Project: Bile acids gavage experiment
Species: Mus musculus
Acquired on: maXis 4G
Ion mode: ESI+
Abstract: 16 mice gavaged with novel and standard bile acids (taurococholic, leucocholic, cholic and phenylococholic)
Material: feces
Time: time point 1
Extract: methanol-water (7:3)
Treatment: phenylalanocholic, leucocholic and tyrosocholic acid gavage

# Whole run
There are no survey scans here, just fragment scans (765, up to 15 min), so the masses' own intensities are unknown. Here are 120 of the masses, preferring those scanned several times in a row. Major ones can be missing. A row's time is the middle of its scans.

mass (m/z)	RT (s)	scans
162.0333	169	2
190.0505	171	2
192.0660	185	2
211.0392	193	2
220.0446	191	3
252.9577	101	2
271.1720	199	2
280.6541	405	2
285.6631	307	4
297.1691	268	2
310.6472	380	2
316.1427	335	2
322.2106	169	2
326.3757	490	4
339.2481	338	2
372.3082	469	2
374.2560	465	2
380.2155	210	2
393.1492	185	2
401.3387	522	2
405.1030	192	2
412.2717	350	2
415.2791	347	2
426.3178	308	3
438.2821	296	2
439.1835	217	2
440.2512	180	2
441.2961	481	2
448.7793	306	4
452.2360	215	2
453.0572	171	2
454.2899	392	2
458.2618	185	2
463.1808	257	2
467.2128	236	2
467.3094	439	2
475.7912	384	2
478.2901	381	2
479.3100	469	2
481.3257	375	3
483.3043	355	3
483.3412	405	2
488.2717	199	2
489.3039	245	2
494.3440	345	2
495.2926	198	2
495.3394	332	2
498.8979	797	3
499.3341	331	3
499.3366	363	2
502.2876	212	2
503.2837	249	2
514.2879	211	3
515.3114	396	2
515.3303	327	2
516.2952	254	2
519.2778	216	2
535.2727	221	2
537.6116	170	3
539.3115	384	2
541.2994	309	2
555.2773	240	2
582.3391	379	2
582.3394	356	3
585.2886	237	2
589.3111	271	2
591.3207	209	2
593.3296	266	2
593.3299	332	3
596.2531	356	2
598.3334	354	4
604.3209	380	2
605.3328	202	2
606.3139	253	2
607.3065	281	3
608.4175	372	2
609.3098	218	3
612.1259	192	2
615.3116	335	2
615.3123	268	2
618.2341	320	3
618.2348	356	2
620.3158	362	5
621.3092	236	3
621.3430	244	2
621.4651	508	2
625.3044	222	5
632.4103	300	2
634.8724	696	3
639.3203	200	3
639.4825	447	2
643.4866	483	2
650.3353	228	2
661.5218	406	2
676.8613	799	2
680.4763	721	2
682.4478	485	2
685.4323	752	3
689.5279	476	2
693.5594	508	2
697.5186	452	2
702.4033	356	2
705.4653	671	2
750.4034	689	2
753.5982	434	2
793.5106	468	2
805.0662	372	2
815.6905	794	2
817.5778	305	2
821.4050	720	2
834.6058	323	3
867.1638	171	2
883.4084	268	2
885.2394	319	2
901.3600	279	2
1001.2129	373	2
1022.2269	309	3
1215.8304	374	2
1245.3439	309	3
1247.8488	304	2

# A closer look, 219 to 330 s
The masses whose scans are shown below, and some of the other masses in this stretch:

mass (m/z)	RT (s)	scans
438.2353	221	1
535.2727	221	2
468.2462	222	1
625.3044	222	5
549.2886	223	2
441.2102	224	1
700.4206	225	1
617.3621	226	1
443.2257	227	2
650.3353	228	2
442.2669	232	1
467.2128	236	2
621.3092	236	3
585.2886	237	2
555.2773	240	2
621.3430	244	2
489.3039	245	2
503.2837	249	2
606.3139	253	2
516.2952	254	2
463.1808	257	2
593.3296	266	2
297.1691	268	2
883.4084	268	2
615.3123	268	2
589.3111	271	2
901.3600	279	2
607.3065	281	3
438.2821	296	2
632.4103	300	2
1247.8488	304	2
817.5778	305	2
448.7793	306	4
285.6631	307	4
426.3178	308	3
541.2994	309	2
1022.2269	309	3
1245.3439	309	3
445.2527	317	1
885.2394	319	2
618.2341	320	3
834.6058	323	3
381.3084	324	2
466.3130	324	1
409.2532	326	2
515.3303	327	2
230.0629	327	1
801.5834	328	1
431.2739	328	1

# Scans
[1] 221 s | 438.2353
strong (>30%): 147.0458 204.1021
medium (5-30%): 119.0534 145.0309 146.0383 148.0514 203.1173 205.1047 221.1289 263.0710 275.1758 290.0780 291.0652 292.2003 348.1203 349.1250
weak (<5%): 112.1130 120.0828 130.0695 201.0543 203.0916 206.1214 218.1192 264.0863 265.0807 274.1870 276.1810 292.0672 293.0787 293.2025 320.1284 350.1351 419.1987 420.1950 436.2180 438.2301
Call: Best ion formula, uncertain: C25H32N3O4+. This scan alone may not settle the call. Some main peaks are unassigned, so the spectrum may be mixed.

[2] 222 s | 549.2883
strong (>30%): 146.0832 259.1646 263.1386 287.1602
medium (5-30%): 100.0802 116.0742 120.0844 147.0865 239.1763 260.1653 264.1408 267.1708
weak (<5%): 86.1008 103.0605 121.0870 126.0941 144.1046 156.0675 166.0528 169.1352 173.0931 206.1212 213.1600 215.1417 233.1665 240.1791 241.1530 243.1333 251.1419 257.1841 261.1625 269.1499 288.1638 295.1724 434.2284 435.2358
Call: Best ion formula, uncertain: C27H41N4O8+.
Fragment ions: 146.0832: C9H10N2+•; 213.1600: C11H21N2O2+; 239.1763: C13H23N2O2+; 259.1646: C12H23N2O4+; 263.1386: C14H19N2O3+; 267.1708: C14H23N2O3+; 287.1602: C13H23N2O5+

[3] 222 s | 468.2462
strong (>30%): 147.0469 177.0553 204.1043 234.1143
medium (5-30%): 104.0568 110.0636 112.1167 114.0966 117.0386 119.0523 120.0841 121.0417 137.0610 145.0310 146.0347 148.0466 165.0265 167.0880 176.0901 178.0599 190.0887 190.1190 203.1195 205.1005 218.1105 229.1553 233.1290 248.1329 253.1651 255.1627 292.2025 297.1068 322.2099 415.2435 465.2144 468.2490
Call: [M+H]+ of C26H33N3O5; a weak lead is COc1cc(C=CC(=O)NCCCCNCCCNC(=O)C=Cc2ccc(O)cc2)ccc1O or something close to it.
Fragment ions: 137.0610: C8H9O2+; 177.0553: C10H9O3+; 190.1190: C7H16N3O3+; 203.1195: C12H15N2O+; 205.1005: C16H13+; 229.1553: C11H21N2O3+; 233.1290: C13H17N2O2+; 234.1143: C13H16NO3+; 292.2025: C16H26N3O2+; 468.2490: C26H34N3O5+ (precursor)
Possible structures for C26H33N3O5 [M+H]+ (probability): COc1cc(C=CC(=O)NCCCCNCCCNC(=O)C=Cc2ccc(O)cc2)ccc1O, p=0.06; COc1cc(C=CC(=O)NCCCNCCCCNC(=O)C=Cc2ccc(O)cc2)ccc1O, p=0.05; COc1cc(C=CC(=O)N(CCCCN)CCCNC(=O)C=Cc2ccc(O)cc2)ccc1O, p=0.04; COc1cc(C=CC(=O)N(CCCN)CCCCNC(=O)C=Cc2ccc(O)cc2)ccc1O, p=0.04; COc1cc(C=CC(=O)NCCCN(CCCCN)C(=O)C=Cc2ccc(O)cc2)ccc1O, p=0.03; other, p=0.78

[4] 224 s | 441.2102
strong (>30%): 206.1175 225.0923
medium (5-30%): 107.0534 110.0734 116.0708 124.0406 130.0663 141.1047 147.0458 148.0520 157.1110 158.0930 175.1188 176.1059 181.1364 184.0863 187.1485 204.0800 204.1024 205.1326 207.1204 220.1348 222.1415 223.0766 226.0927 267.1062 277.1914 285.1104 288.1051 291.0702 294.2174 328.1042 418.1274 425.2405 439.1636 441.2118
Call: Best ion formula, uncertain: C23H29N4O5+.
Fragment ions: 116.0708: C5H10NO2+; 124.0406: C6H6NO2+; 130.0663: C9H8N+; 158.0930: C6H12N3O2+; 175.1188: C6H15N4O2+; 184.0863: C11H10N3+; 187.1485: C14H19+; 204.0800: C15H10N+; 204.1024: C12H14NO2+; 205.1326: C12H17N2O+; 206.1175: C12H16NO2+; 220.1348: C13H18NO2+; 223.0766: C15H11O2+; 225.0923: C15H13O2+; 277.1914: C16H25N2O2+; 441.2118: C23H29N4O5+ (precursor)
Possible structures for C23H25N3O5 [M+NH4]+ (probability): COC(=O)c1[nH]c2ccccc2c1NC(=O)CN1CCc2cc(OC)c(OC)cc2C1, p=0.14; other, p=0.86

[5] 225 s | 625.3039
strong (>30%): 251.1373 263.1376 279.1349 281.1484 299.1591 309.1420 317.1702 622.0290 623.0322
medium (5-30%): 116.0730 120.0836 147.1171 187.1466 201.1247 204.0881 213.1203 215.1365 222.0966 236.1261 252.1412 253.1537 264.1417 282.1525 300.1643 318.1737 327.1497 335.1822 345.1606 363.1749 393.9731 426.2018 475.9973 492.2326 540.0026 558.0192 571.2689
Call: Ion C29H45N4O11+, likely [M+H]+ of C29H44N4O11; structure open.
Fragment ions: 147.1171: C11H15+; 201.1247: C9H17N2O3+; 204.0881: C8H14NO5+; 213.1203: C5H17N4O5+; 222.0966: C8H16NO6+; 253.1537: C13H21N2O3+; 279.1349: C14H19N2O4+; 281.1484: C14H21N2O4+; 299.1591: C14H23N2O5+; 309.1420: C10H21N4O7+; 317.1702: C14H25N2O6+; 345.1606: C10H25N4O9+; 492.2326: C24H34N3O8+
Possible structures for C29H44N4O11 [M+H]+ (probability): CC(C)CC(NC(=O)C(CO)NCC(=O)C(O)C(O)C(O)CO)C(=O)NC(Cc1ccccc1)C(=O)N1CCCC1C(=O)O (in silico), p=0.08; CCC(C)C(NC(=O)C(CO)NCC(=O)C(O)C(O)C(O)CO)C(=O)NC(Cc1ccccc1)C(=O)N1CCCC1C(=O)O (in silico), p=0.06; other, p=0.86

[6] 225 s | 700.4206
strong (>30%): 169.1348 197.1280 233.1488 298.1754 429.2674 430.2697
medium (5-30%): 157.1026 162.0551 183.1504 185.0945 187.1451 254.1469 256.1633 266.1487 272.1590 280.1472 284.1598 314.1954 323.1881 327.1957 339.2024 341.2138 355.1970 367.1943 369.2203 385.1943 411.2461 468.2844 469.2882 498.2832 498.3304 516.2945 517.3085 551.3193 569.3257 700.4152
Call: Best ion formula, uncertain: C32H58N7O10+.
Fragment ions: 157.1026: C12H13+; 162.0551: C9H8NO2+; 169.1348: C9H17N2O+; 183.1504: C10H19N2O+; 185.0945: C11H11N3+•; 187.1451: C9H19N2O2+; 197.1280: C10H17N2O2+; 254.1469: C7H20N5O5+; 256.1633: C7H22N5O5+; 284.1598: C13H22N3O4+; 298.1754: C14H24N3O4+; 411.2461: C16H35N4O8+; 569.3257: C30H43N5O6+•

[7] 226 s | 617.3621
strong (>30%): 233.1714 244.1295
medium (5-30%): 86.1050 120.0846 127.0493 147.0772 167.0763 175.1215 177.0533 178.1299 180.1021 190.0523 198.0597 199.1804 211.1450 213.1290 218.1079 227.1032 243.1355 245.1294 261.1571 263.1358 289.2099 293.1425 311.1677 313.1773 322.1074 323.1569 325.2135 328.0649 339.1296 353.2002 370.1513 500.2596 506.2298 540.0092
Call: Best ion formula, uncertain: C31H49N6O7+.
Fragment ions: 147.0772: C5H11N2O3+; 178.1299: C5H16N5O2+; 180.1021: C10H14NO2+; 199.1804: C11H23N2O+; 211.1450: C11H19N2O2+; 213.1290: C15H17O+; 218.1079: C17H14+•; 233.1714: C8H21N6O2+; 244.1295: C10H18N3O4+; 245.1294: C14H17N2O2+; 261.1571: C10H21N4O4+; 263.1358: C9H19N4O5+; 293.1425: C19H19NO2+•; 311.1677: C9H23N6O6+; 339.1296: C14H19N4O6+; 353.2002: C20H25N4O2+; 370.1513: C18H20N5O4+
Possible structures for C31H48N6O7 [M+H]+ (probability): CC(C)CC(NC(=O)C(N)Cc1ccccc1)C(=O)NC(CC(C)C)C(=O)N1CCCC1C(=O)NC(CCC(N)=O)C(=O)O (in silico), p=0.11; other, p=0.89

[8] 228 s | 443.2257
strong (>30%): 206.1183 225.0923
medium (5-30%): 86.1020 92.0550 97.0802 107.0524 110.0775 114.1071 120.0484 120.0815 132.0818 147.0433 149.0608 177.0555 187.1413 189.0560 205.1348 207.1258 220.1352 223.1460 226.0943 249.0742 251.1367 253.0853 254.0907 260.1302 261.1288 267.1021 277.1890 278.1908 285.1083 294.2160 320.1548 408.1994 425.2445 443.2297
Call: Ion C23H31N4O5+, likely [M+H]+ of C23H30N4O5; structure open. This scan alone may not settle the call.
Fragment ions: 120.0815: C8H10N+; 132.0818: C9H10N+; 149.0608: C9H9O2+; 177.0555: C10H9O3+; 189.0560: C11H9O3+; 205.1348: C12H17N2O+; 206.1183: C12H16NO2+; 220.1352: C13H18NO2+; 223.1460: C12H19N2O2+; 225.0923: C15H13O2+; 251.1367: C8H19N4O5+; 253.0853: C16H13O3+; 260.1302: C15H18NO3+; 261.1288: C19H17O+; 267.1021: C17H15O3+; 278.1908: C20H24N+; 443.2297: C23H31N4O5+ (precursor)

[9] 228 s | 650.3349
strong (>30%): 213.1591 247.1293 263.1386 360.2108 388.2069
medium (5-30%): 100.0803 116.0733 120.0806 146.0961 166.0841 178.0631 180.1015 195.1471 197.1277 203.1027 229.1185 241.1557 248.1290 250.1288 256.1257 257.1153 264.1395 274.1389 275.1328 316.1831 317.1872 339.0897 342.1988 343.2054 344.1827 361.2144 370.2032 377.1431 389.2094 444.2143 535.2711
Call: Ion C31H48N5O10+, likely [M+H]+ of C31H47N5O10; structure open. Class: Carboxylic acids and derivatives.
Fragment ions: 120.0806: C8H10N+; 146.0961: C10H12N+; 180.1015: C10H14NO2+; 203.1027: C8H15N2O4+; 213.1591: C11H21N2O2+; 229.1185: C10H17N2O4+; 241.1557: C12H21N2O3+; 247.1293: C10H19N2O5+; 248.1290: C14H18NO3+; 256.1257: C6H18N5O6+; 257.1153: C11H17N2O5+; 263.1386: C14H19N2O3+; 274.1389: C11H20N3O5+; 275.1328: C19H17NO+•; 317.1872: C18H25N2O3+; 344.1827: C15H26N3O6+; 370.2032: C22H28NO4+; 377.1431: C16H25O10+; 535.2711: C30H37N3O6+•

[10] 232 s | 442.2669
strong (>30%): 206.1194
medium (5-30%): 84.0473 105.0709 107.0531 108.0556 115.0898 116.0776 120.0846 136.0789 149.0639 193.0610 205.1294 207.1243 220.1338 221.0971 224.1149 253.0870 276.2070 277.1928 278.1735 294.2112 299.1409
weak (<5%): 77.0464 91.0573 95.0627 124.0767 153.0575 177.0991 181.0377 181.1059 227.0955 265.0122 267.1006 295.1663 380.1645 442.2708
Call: Best ion formula, uncertain: C25H36N3O4+.
Fragment ions: 105.0709: C8H9+; 124.0767: C7H10NO+; 193.0610: C9H9N2O3+; 206.1194: C12H16NO2+; 220.1338: C13H18NO2+; 221.0971: C16H13O+; 253.0870: C16H13O3+; 276.2070: C16H26N3O+; 277.1928: C16H25N2O2+; 278.1735: C16H24NO3+; 295.1663: C15H23N2O4+; 299.1409: C17H19N2O3+; 442.2708: C25H36N3O4+ (precursor)

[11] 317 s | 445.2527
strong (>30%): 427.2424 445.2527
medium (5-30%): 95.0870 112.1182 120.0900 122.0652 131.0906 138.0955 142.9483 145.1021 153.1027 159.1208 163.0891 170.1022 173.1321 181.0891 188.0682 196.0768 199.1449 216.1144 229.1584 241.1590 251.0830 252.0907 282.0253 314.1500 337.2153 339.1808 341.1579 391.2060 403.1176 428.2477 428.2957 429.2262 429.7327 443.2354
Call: Best ion formula, uncertain: C24H38NaO6+.

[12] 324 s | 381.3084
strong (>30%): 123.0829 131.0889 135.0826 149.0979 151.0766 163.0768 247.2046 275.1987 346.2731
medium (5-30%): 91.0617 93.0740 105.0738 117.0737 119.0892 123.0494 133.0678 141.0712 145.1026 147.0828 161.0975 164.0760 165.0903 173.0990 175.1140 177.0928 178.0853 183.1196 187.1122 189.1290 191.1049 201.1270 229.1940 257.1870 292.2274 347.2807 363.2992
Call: Best ion formula, uncertain: C22H41N2O3+.
Fragment ions: 141.0712: C11H9+; 145.1026: C11H13+; 151.0766: C9H11O2+; 161.0975: C11H13O+; 163.0768: C10H11O2+; 165.0903: C10H13O2+; 178.0853: C10H12NO2+; 187.1122: C13H15O+; 189.1290: C13H17O+; 201.1270: C14H17O+; 247.2046: C17H27O+; 257.1870: C13H25N2O3+; 292.2274: C18H30NO2+ (loss of C4H11NO); 346.2731: C22H36NO2+ (loss of H2O + NH3); 347.2807: C22H37NO2+•; 363.2992: C22H39N2O2+ (loss of H2O)

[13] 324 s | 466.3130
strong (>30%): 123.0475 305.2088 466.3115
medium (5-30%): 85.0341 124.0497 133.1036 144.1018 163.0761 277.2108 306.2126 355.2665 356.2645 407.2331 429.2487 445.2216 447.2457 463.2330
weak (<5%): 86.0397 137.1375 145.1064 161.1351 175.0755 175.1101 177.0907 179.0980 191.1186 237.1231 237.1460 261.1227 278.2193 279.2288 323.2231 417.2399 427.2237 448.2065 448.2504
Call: Best ion formula, uncertain: C26H44NO6+. This scan alone may not settle the call. Some main peaks are unassigned, so the spectrum may be mixed.

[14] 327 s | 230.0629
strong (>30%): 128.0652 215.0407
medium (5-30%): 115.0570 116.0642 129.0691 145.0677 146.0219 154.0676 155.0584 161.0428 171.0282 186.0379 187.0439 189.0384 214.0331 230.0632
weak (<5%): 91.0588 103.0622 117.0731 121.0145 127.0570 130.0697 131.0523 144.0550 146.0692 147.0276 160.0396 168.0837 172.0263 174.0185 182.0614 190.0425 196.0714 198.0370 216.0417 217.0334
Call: Composition C13H12NOS+; not identified further.

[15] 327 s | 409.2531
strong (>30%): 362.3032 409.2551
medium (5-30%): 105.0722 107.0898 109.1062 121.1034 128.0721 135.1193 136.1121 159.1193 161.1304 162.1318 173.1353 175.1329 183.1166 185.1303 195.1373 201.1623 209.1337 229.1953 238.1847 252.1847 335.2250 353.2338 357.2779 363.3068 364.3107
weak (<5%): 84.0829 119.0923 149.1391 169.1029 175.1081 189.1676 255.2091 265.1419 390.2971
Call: Fragments with one fitting formula: 136.1121 C9H14N+, 128.0721 C6H10NO2+. No confident formula. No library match.

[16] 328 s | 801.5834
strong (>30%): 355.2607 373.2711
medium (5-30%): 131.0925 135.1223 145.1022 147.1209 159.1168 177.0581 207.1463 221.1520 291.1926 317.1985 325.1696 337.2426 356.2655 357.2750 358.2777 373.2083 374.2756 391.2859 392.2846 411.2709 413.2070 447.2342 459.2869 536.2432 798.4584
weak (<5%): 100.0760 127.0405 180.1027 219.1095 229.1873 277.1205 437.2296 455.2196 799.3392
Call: Fragments with one fitting formula: 159.1168 C12H15+, 145.1022 C11H13+. No confident formula. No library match.

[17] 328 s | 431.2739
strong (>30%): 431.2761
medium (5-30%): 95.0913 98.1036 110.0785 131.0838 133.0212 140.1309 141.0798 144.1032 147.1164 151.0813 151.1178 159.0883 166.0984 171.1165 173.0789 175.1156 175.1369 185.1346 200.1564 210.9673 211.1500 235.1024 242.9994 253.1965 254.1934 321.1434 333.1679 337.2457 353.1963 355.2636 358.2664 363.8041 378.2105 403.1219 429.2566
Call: Best ion formula, uncertain: C24H40NaO5+. This scan alone may not settle the call.

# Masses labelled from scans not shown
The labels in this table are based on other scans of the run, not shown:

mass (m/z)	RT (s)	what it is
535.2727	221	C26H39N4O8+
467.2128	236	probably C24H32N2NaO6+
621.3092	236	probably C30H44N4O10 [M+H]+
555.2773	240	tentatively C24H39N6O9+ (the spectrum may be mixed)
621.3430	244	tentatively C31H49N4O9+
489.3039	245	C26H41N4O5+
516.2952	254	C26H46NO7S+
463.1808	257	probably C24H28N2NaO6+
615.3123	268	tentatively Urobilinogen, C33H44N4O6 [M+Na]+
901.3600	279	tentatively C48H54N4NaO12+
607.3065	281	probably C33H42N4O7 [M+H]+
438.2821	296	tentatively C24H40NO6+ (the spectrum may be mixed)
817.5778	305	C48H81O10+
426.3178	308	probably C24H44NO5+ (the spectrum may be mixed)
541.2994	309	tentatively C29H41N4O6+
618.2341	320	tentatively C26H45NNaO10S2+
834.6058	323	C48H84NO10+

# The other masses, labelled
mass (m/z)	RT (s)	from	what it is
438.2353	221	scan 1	tentatively C25H32N3O4+ (the spectrum may be mixed)
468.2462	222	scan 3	tentatively COc1cc(C=CC(=O)NCCCCNCCCNC(=O)C=Cc2ccc(O)cc2)ccc1O or an isomer, C26H33N3O5 [M+H]+
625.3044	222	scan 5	probably C29H44N4O11 [M+H]+
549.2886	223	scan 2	tentatively C27H41N4O8+
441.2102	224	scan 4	tentatively C23H29N4O5+
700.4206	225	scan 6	tentatively C32H58N7O10+
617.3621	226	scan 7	tentatively C31H49N6O7+
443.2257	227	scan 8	probably C23H30N4O5 [M+H]+
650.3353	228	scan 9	probably C31H47N5O10 [M+H]+
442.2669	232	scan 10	tentatively C25H36N3O4+
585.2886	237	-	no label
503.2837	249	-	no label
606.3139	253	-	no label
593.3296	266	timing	probably [M+H]+ of the molecule that gives 615.3123 (tentatively Urobilinogen)
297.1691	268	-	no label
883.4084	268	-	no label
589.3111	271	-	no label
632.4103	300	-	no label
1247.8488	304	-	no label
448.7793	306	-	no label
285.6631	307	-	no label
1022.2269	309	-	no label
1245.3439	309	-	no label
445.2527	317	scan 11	tentatively C24H38NaO6+
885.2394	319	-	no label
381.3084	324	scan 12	tentatively C22H41N2O3+
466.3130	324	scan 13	tentatively C26H44NO6+ (the spectrum may be mixed)
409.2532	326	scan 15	no label
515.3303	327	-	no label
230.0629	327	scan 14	probably C13H12NOS+
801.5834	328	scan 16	no label
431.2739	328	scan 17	tentatively C24H40NaO5+

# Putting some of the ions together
- At 268 s, 2 masses probably come from one molecule, tentatively Urobilinogen (C33H44N4O6): 615.3123 [M+Na]+ and 593.3296 [M+H]+.